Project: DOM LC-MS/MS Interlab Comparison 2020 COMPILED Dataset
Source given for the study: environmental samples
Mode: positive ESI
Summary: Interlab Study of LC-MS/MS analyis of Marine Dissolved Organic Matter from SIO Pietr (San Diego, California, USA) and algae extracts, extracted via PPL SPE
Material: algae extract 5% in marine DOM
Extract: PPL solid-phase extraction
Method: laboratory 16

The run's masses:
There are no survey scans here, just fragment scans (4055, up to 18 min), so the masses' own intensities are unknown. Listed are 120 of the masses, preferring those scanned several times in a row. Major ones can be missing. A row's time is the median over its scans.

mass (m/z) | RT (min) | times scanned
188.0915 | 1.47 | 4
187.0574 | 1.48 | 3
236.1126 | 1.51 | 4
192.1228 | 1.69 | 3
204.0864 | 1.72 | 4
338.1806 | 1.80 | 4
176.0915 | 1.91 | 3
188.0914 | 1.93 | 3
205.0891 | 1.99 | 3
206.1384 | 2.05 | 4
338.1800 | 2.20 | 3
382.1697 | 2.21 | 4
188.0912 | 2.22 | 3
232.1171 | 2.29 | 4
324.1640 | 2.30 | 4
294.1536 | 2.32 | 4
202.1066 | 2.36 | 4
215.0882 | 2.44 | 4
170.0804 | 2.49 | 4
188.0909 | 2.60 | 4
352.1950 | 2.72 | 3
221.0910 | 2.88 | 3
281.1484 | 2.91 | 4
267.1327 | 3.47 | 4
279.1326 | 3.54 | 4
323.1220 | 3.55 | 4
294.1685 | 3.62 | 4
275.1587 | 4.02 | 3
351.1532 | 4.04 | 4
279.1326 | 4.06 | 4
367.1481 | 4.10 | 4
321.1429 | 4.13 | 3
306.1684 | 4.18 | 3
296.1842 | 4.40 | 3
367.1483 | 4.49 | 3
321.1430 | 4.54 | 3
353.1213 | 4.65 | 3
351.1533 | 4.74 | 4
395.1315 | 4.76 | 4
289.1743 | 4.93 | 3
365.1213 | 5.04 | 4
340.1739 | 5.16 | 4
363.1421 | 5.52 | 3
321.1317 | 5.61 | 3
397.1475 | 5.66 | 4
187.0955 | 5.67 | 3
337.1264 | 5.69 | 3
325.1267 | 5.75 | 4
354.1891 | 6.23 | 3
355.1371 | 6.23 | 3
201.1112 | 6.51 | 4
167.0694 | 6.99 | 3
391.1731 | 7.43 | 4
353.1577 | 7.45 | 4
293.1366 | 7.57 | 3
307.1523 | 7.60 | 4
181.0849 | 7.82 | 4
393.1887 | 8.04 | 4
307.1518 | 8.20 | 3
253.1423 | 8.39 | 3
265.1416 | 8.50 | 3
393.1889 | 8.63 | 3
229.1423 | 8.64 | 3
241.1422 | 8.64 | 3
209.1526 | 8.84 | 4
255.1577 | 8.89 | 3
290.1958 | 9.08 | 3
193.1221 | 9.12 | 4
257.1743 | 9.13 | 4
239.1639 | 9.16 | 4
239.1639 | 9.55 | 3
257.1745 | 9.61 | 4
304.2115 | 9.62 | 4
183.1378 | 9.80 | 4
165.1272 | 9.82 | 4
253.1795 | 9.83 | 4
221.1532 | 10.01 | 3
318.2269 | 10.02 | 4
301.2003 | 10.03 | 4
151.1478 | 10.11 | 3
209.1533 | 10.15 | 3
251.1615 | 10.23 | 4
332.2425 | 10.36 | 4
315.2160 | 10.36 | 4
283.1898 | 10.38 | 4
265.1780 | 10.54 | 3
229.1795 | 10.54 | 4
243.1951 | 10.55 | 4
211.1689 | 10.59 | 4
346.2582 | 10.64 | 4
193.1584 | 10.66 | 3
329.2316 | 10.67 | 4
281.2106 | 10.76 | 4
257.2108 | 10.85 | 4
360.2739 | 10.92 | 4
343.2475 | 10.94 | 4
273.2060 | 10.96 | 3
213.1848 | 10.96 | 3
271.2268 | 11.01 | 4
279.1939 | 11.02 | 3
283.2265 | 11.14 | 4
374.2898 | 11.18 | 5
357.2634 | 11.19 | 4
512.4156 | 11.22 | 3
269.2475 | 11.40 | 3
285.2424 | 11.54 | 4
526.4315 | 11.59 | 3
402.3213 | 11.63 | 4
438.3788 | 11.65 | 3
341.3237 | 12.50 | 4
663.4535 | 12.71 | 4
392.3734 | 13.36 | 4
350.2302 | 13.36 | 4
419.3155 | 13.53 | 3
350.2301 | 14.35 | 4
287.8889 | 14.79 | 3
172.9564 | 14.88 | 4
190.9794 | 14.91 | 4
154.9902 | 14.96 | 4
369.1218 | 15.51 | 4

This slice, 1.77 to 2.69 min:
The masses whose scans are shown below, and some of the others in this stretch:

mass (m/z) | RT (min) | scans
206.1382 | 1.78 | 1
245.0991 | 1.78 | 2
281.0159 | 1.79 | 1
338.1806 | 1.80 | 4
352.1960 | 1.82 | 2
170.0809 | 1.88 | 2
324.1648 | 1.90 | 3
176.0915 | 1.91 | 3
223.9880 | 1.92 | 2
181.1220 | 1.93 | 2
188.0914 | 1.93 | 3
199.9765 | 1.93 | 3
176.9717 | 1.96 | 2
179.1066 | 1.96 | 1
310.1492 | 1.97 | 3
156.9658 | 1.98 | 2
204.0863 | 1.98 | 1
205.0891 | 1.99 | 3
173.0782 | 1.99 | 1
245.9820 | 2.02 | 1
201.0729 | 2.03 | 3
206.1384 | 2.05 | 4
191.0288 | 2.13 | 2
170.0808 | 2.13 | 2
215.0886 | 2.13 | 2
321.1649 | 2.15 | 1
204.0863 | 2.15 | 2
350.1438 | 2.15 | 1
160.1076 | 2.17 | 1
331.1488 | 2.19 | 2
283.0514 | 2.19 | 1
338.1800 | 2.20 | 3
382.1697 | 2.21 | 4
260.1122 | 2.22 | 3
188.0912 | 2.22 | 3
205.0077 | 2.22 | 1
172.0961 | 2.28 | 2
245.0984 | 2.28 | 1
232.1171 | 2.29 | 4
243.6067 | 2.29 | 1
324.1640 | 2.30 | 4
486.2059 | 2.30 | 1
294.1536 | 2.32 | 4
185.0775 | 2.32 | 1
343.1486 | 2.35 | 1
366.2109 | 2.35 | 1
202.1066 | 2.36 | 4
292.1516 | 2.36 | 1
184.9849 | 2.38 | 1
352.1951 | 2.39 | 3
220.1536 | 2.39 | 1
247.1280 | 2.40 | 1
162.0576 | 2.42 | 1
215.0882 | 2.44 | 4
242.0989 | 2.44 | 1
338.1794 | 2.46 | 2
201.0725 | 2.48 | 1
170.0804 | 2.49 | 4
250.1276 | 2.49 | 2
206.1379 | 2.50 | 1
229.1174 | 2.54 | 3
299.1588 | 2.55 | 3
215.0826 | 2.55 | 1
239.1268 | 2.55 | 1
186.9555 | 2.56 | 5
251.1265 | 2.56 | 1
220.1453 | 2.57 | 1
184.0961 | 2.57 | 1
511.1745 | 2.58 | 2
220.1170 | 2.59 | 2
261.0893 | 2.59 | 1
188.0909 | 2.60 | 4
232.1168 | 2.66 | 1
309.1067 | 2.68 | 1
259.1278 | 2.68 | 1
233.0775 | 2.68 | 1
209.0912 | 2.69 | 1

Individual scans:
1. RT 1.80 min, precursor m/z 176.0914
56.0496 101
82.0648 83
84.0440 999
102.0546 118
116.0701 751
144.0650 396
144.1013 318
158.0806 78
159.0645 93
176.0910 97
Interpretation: Tentatively dimethyl 2-aminopentanedioate, COC(=O)CCC(N)C(=O)OC (C7H13NO4, [M+H]+). Likely class: Carboxylic acids and derivatives.
Peaks: m/z 176.0910 C7H14NO4+ (precursor) | m/z 159.0645 C7H11O4+ | m/z 158.0806 C7H12NO3+ | m/z 144.0650 C6H10NO3+ | m/z 116.0701 C5H10NO2+ | m/z 102.0546 C4H8NO2+ | m/z 84.0440 C4H6NO+ | m/z 82.0648 C5H8N+ | m/z 56.0496 C3H6N+
Structure candidates for C7H13NO4 [M+H]+, most likely first: dimethyl 2-aminopentanedioate, COC(=O)CCC(N)C(=O)OC: 69% | none of these: 31%

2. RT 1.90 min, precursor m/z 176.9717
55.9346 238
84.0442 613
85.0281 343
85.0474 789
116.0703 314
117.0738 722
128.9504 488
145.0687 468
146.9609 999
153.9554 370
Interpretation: Likely inorganic or metal-containing ion. A better scan would help confirm this.

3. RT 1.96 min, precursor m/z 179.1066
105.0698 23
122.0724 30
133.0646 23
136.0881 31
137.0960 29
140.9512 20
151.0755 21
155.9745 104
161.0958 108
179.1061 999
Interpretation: C11H15O2+; most likely C11H14O2 as [M+H]+. No structure assigned.
Peaks: m/z 179.1061 C11H15O2+ (precursor) | m/z 161.0958 C11H13O+ | m/z 151.0755 C9H11O2+ | m/z 137.0960 C9H13O+ | m/z 136.0881 C9H12O+• | m/z 133.0646 C9H9O+ | m/z 122.0724 C8H10O+• | m/z 105.0698 C8H9+

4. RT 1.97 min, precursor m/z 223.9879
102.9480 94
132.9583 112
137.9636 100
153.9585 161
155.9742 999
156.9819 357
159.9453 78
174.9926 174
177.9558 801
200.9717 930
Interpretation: Likely inorganic or metal-containing ion.

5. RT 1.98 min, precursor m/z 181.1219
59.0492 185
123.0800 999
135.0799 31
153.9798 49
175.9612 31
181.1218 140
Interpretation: C11H17O2+; most likely C11H16O2 as [M+H]+. No structure assigned.
Peaks: m/z 181.1218 C11H17O2+ (precursor) | m/z 123.0800 C8H11O+ | m/z 59.0492 C3H7O+

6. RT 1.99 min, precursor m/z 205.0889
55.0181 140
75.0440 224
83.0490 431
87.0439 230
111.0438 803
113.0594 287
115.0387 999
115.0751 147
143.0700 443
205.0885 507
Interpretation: Tentative composition C9H17O3S+.
Peaks: m/z 205.0885 C9H17O3S+ (precursor) | m/z 143.0700 C7H11O3+ | m/z 115.0751 C6H11O2+ | m/z 115.0387 C5H7O3+ | m/z 113.0594 C6H9O2+ | m/z 111.0438 C6H7O2+ | m/z 87.0439 C4H7O2+ | m/z 83.0490 C5H7O+ | m/z 75.0440 C3H7O2+ | m/z 55.0181 C3H3O+
Structure candidates for C9H17O3S [M]+, most likely first: COC(=O)CCC(=O)CC[S+](C)C (in silico): 14% | none of these: 86%

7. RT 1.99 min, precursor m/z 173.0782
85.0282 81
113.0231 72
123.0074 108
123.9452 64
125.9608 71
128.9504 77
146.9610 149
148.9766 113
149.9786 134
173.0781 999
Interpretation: Likely inorganic or metal-containing ion. A better scan would help confirm this.

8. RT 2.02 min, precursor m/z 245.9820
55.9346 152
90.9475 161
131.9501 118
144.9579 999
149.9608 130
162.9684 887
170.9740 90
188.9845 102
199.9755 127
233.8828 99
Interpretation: Likely inorganic or metal-containing ion.

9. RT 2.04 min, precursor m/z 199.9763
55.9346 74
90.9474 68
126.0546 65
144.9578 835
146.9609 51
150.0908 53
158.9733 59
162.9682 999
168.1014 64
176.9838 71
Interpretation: Likely inorganic or metal-containing ion.

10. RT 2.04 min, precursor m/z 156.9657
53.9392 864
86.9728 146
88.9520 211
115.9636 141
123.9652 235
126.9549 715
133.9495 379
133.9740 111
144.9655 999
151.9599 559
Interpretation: Likely inorganic or metal-containing ion.

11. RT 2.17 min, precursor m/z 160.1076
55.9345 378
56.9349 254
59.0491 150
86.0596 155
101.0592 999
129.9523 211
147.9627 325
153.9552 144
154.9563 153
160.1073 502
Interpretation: C6H14N3O2+; most likely C6H13N3O2 as [M+H]+. No structure assigned.

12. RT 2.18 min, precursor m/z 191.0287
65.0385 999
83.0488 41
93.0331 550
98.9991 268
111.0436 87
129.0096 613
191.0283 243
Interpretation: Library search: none. Tentative formulas, best first: C7H12O2PS+, score 0.15. Low-mass fragments fit 65.0385 C5H5+.

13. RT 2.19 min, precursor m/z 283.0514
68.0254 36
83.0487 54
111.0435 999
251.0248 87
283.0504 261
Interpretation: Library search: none. Tentative formulas, best first: C17H12ClO2+, score 0.71. If C17H12ClO2+: assigned product ions: 251.0248 C16H8ClO+, 111.0435 C6H7O2+, 83.0487 C5H7O+.

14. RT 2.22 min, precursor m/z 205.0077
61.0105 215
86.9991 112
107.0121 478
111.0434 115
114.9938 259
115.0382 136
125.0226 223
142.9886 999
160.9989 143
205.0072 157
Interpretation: Reads as calcium adduct ion (CaC5H11NO3S+).

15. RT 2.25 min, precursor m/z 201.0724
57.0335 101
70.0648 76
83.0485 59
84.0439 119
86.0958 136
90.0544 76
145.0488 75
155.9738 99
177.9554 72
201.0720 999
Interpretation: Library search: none. Formula: undetermined. Low-mass fragments fit 90.0544 C3H8NO2+, 84.0439 C4H6NO+, 70.0648 C4H8N+, 57.0335 C3H5O+. Commonly read as 84.0439 (glutamate or glutamine fragment), 70.0648 (proline immonium), though other structures fit.

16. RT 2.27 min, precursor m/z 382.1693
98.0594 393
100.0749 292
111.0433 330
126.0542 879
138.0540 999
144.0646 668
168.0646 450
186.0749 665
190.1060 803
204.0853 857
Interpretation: Tentatively alpha-Fucp-(1->3)-GlcpNAcOMe, COC1OC(CO)C(O)C(OC2OC(C)C(O)C(O)C2O)C1NC(C)=O or a related isomer (C15H27NO10, [M+H]+). Likely class: Organooxygen compounds.
Peaks: m/z 204.0853 C8H14NO5+ | m/z 190.1060 C8H16NO4+ | m/z 186.0749 C8H12NO4+ | m/z 168.0646 C8H10NO3+ | m/z 144.0646 C6H10NO3+ | m/z 138.0540 C7H8NO2+ | m/z 126.0542 C6H8NO2+ | m/z 111.0433 C6H7O2+ | m/z 100.0749 C5H10NO+ | m/z 98.0594 C5H8NO+

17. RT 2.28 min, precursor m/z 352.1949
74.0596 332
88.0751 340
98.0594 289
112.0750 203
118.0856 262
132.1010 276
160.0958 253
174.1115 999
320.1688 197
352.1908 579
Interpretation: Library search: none. Tentative formulas, best first: C15H30NO8+, score 0.90. If C15H30NO8+: fragments: 320.1688 C14H26NO7+, 174.1115 C8H16NO3+, 160.0958 C7H14NO3+, 132.1010 C6H14NO2+, 118.0856 C5H12NO2+, 112.0750 C6H10NO+, 98.0594 C5H8NO+, 88.0751 C4H10NO+, 74.0596 C3H8NO+. Mass differences fit CH4O to 320.1688.

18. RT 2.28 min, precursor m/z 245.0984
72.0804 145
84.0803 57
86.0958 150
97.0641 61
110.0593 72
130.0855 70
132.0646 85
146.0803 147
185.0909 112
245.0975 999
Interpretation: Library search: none. Formula: undetermined. Low-mass fragments fit 86.0958 C5H12N+, 84.0803 C5H10N+. Commonly read as 86.0958 (leucine or isoleucine immonium), 84.0803 (lysine or pipecolate immonium), though other structures fit.

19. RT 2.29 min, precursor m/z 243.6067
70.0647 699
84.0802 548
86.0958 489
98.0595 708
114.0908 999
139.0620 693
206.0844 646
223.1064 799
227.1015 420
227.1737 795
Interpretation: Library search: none. Formula: undetermined.

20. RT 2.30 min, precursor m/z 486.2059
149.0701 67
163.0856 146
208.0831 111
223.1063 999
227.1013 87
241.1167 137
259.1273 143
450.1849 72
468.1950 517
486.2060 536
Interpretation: Tentative composition C21H32N3O10+.
Peaks: m/z 486.2060 C21H32N3O10+ (precursor) | m/z 468.1950 C21H30N3O9+ | m/z 450.1849 C21H28N3O8+ | m/z 259.1273 C11H19N2O5+ | m/z 241.1167 C11H17N2O4+ | m/z 227.1013 C10H15N2O4+ | m/z 223.1063 C11H15N2O3+ | m/z 208.0831 C10H12N2O3+• | m/z 163.0856 C9H11N2O+ | m/z 149.0701 C8H9N2O+

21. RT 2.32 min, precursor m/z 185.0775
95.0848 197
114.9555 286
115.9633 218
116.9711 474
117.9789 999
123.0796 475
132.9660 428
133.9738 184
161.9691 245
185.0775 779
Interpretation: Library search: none. Formula: undetermined.

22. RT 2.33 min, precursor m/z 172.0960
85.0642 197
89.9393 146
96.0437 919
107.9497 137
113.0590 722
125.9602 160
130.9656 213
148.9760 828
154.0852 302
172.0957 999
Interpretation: Tentative composition C8H14NO3+.
Peaks: m/z 172.0957 C8H14NO3+ (precursor) | m/z 154.0852 C8H12NO2+ | m/z 113.0590 C6H9O2+ | m/z 96.0437 C5H6NO+ | m/z 85.0642 C5H9O+

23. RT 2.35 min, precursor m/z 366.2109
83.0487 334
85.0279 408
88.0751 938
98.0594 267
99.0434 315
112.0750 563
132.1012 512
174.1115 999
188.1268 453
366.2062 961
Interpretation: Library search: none. Tentative formulas, best first: C16H32NO8+, score 0.74. If C16H32NO8+: peaks explained: 188.1268 C9H18NO3+, 174.1115 C8H16NO3+, 99.0434 C5H7O2+, 85.0279 C4H5O2+, 83.0487 C5H7O+.

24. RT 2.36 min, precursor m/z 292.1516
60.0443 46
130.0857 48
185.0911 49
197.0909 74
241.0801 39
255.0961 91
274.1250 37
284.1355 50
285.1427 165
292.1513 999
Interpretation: Tentative composition C16H22NO4+. A better scan would help confirm this.

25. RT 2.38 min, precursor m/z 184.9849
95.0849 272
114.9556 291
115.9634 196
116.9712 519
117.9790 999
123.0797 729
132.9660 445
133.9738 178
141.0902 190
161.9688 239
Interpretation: Likely inorganic or metal-containing ion.

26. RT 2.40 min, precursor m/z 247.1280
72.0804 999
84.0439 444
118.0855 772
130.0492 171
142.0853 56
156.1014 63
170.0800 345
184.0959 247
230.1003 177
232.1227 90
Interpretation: Tentatively gamma-glutamylvaline, CC(C)C(NC(=O)CCC(N)C(=O)O)C(=O)O (C10H18N2O5, [M+H]+). Likely class: Carboxylic acids and derivatives.
Peaks: m/z 230.1003 C10H16NO5+ | m/z 184.0959 C9H14NO3+ | m/z 170.0800 C8H12NO3+ | m/z 156.1014 C8H14NO2+ | m/z 142.0853 C7H12NO2+ | m/z 130.0492 C5H8NO3+ | m/z 118.0855 C5H12NO2+ | m/z 84.0439 C4H6NO+ | m/z 72.0804 C4H10N+
Structure candidates for C10H18N2O5 [M+H]+, most likely first: gamma-glutamylvaline, CC(C)C(NC(=O)CCC(N)C(=O)O)C(=O)O: 68% | 2-amino-5-[[(1S)-1-carboxybutyl]amino]-5-oxopentanoic acid, CCCC(NC(=O)CCC(N)C(=O)O)C(=O)O: 4% | none of these: 28%

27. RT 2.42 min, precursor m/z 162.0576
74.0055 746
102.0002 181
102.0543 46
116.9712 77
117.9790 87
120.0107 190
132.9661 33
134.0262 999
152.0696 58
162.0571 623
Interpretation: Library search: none. Tentative formulas, best first: C6H12NO2S+, score 0.83. If C6H12NO2S+: fragments: 134.0262 C4H8NO2S+, 120.0107 C3H6NO2S+, 102.0543 C4H8NO2+, 102.0002 C3H4NOS+, 74.0055 C2H4NS+. Mass differences fit C2H4 to 134.0262, C3H6 to 120.0107.

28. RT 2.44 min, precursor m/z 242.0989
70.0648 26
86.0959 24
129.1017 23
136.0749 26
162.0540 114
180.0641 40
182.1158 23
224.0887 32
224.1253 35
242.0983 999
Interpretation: Tentative composition C9H17NNaO5+.

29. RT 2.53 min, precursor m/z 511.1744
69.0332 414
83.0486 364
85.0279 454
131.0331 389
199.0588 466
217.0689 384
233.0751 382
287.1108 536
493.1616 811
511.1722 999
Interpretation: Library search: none. Tentative formulas, best first: C23H31N2O9S+, score 0.13. Mass differences fit H2O to 493.1616. Low-mass fragments fit 85.0279 C4H5O2+.

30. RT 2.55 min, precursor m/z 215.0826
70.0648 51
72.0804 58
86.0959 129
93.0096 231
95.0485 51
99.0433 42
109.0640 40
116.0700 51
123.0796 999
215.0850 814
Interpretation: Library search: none. Formula: undetermined. Low-mass fragments fit 116.0700 C5H10NO2+, 86.0959 C5H12N+, 72.0804 C4H10N+, 70.0648 C4H8N+.

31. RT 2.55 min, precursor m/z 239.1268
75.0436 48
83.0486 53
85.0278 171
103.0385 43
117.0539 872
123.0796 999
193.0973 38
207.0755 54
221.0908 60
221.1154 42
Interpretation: C13H19O4+; most likely C13H18O4 as [M+H]+. No structure assigned.
Peaks: m/z 221.1154 C13H17O3+ | m/z 123.0796 C8H11O+ | m/z 117.0539 C5H9O3+ | m/z 103.0385 C4H7O3+ | m/z 85.0278 C4H5O2+ | m/z 83.0486 C5H7O+ | m/z 75.0436 C3H7O2+

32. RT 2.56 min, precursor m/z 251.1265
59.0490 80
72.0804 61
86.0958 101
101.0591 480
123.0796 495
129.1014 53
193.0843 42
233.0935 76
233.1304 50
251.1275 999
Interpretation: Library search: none. Formula: undetermined. Low-mass fragments fit 86.0958 C5H12N+, 72.0804 C4H10N+, 59.0490 C3H7O+. Commonly read as 86.0958 (leucine or isoleucine immonium), though other structures fit.

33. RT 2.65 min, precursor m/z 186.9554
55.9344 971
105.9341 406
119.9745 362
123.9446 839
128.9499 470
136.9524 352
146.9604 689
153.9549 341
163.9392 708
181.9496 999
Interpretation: Likely inorganic or metal-containing ion.

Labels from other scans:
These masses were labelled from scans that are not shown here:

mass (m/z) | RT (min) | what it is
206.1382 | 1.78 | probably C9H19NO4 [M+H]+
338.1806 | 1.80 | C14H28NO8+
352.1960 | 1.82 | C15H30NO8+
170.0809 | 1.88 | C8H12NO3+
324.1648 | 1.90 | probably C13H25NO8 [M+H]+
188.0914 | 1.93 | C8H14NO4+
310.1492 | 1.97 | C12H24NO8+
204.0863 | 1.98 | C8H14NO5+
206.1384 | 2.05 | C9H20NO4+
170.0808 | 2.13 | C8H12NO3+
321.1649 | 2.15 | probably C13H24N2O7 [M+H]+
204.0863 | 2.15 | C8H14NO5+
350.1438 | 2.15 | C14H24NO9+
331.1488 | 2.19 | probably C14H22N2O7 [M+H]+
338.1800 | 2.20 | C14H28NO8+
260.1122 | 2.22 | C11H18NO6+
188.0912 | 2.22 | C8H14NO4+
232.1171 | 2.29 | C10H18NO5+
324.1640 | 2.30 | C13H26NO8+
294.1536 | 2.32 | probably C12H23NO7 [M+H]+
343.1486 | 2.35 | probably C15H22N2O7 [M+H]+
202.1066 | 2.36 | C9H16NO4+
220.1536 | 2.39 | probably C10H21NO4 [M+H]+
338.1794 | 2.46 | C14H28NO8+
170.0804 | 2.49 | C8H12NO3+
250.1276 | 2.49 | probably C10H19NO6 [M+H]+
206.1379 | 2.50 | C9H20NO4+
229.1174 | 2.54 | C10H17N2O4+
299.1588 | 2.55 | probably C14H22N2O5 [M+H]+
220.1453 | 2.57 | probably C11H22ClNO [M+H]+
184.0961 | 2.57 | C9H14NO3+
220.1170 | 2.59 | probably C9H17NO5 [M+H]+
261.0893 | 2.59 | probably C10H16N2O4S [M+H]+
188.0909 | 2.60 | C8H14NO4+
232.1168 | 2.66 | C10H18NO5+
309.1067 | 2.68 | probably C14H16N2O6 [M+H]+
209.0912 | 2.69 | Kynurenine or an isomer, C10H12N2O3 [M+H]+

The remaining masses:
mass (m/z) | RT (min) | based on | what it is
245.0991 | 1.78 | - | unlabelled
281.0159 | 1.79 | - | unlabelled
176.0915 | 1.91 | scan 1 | tentatively dimethyl 2-aminopentanedioate, C7H13NO4 [M+H]+
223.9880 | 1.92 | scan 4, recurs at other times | probably an inorganic or metal-containing ion (perhaps background, or a peak's tail)
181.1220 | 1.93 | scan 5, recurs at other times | probably C11H16O2 [M+H]+ (perhaps background, or a peak's tail)
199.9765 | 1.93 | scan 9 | probably an inorganic or metal-containing ion
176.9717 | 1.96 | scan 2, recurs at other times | probably an inorganic or metal-containing ion (perhaps background, or a peak's tail)
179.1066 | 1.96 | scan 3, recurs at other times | probably C11H14O2 [M+H]+ (perhaps background, or a peak's tail)
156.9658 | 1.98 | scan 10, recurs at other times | probably an inorganic or metal-containing ion (perhaps background, or a peak's tail)
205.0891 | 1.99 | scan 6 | tentatively C9H17O3S+
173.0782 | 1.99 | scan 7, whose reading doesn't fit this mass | unlabelled
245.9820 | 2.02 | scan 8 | probably an inorganic or metal-containing ion
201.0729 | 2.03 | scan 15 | unlabelled
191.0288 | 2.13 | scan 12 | unlabelled
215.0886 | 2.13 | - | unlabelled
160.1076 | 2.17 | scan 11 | probably C6H13N3O2 [M+H]+
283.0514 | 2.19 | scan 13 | unlabelled
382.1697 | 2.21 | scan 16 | tentatively alpha-Fucp-(1->3)-GlcpNAcOMe or an isomer, C15H27NO10 [M+H]+
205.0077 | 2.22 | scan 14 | probably a calcium adduct ion
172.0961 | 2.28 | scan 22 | tentatively C8H14NO3+
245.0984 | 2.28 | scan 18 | unlabelled
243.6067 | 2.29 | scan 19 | unlabelled
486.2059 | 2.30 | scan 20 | tentatively C21H32N3O10+
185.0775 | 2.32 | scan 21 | unlabelled
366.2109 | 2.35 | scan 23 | unlabelled
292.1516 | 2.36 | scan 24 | tentatively C16H22NO4+
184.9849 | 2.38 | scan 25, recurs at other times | probably an inorganic or metal-containing ion (perhaps background, or a peak's tail)
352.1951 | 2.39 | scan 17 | unlabelled
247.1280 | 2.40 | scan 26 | tentatively gamma-glutamylvaline, C10H18N2O5 [M+H]+
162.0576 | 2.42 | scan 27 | unlabelled
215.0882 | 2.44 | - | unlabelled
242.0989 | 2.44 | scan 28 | tentatively C9H17NNaO5+
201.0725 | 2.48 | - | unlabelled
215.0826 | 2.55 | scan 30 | unlabelled
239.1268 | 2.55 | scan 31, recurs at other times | probably C13H18O4 [M+H]+ (perhaps background, or a peak's tail)
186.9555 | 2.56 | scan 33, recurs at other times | probably an inorganic or metal-containing ion (perhaps background, or a peak's tail)
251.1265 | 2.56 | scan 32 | unlabelled
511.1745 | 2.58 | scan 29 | unlabelled
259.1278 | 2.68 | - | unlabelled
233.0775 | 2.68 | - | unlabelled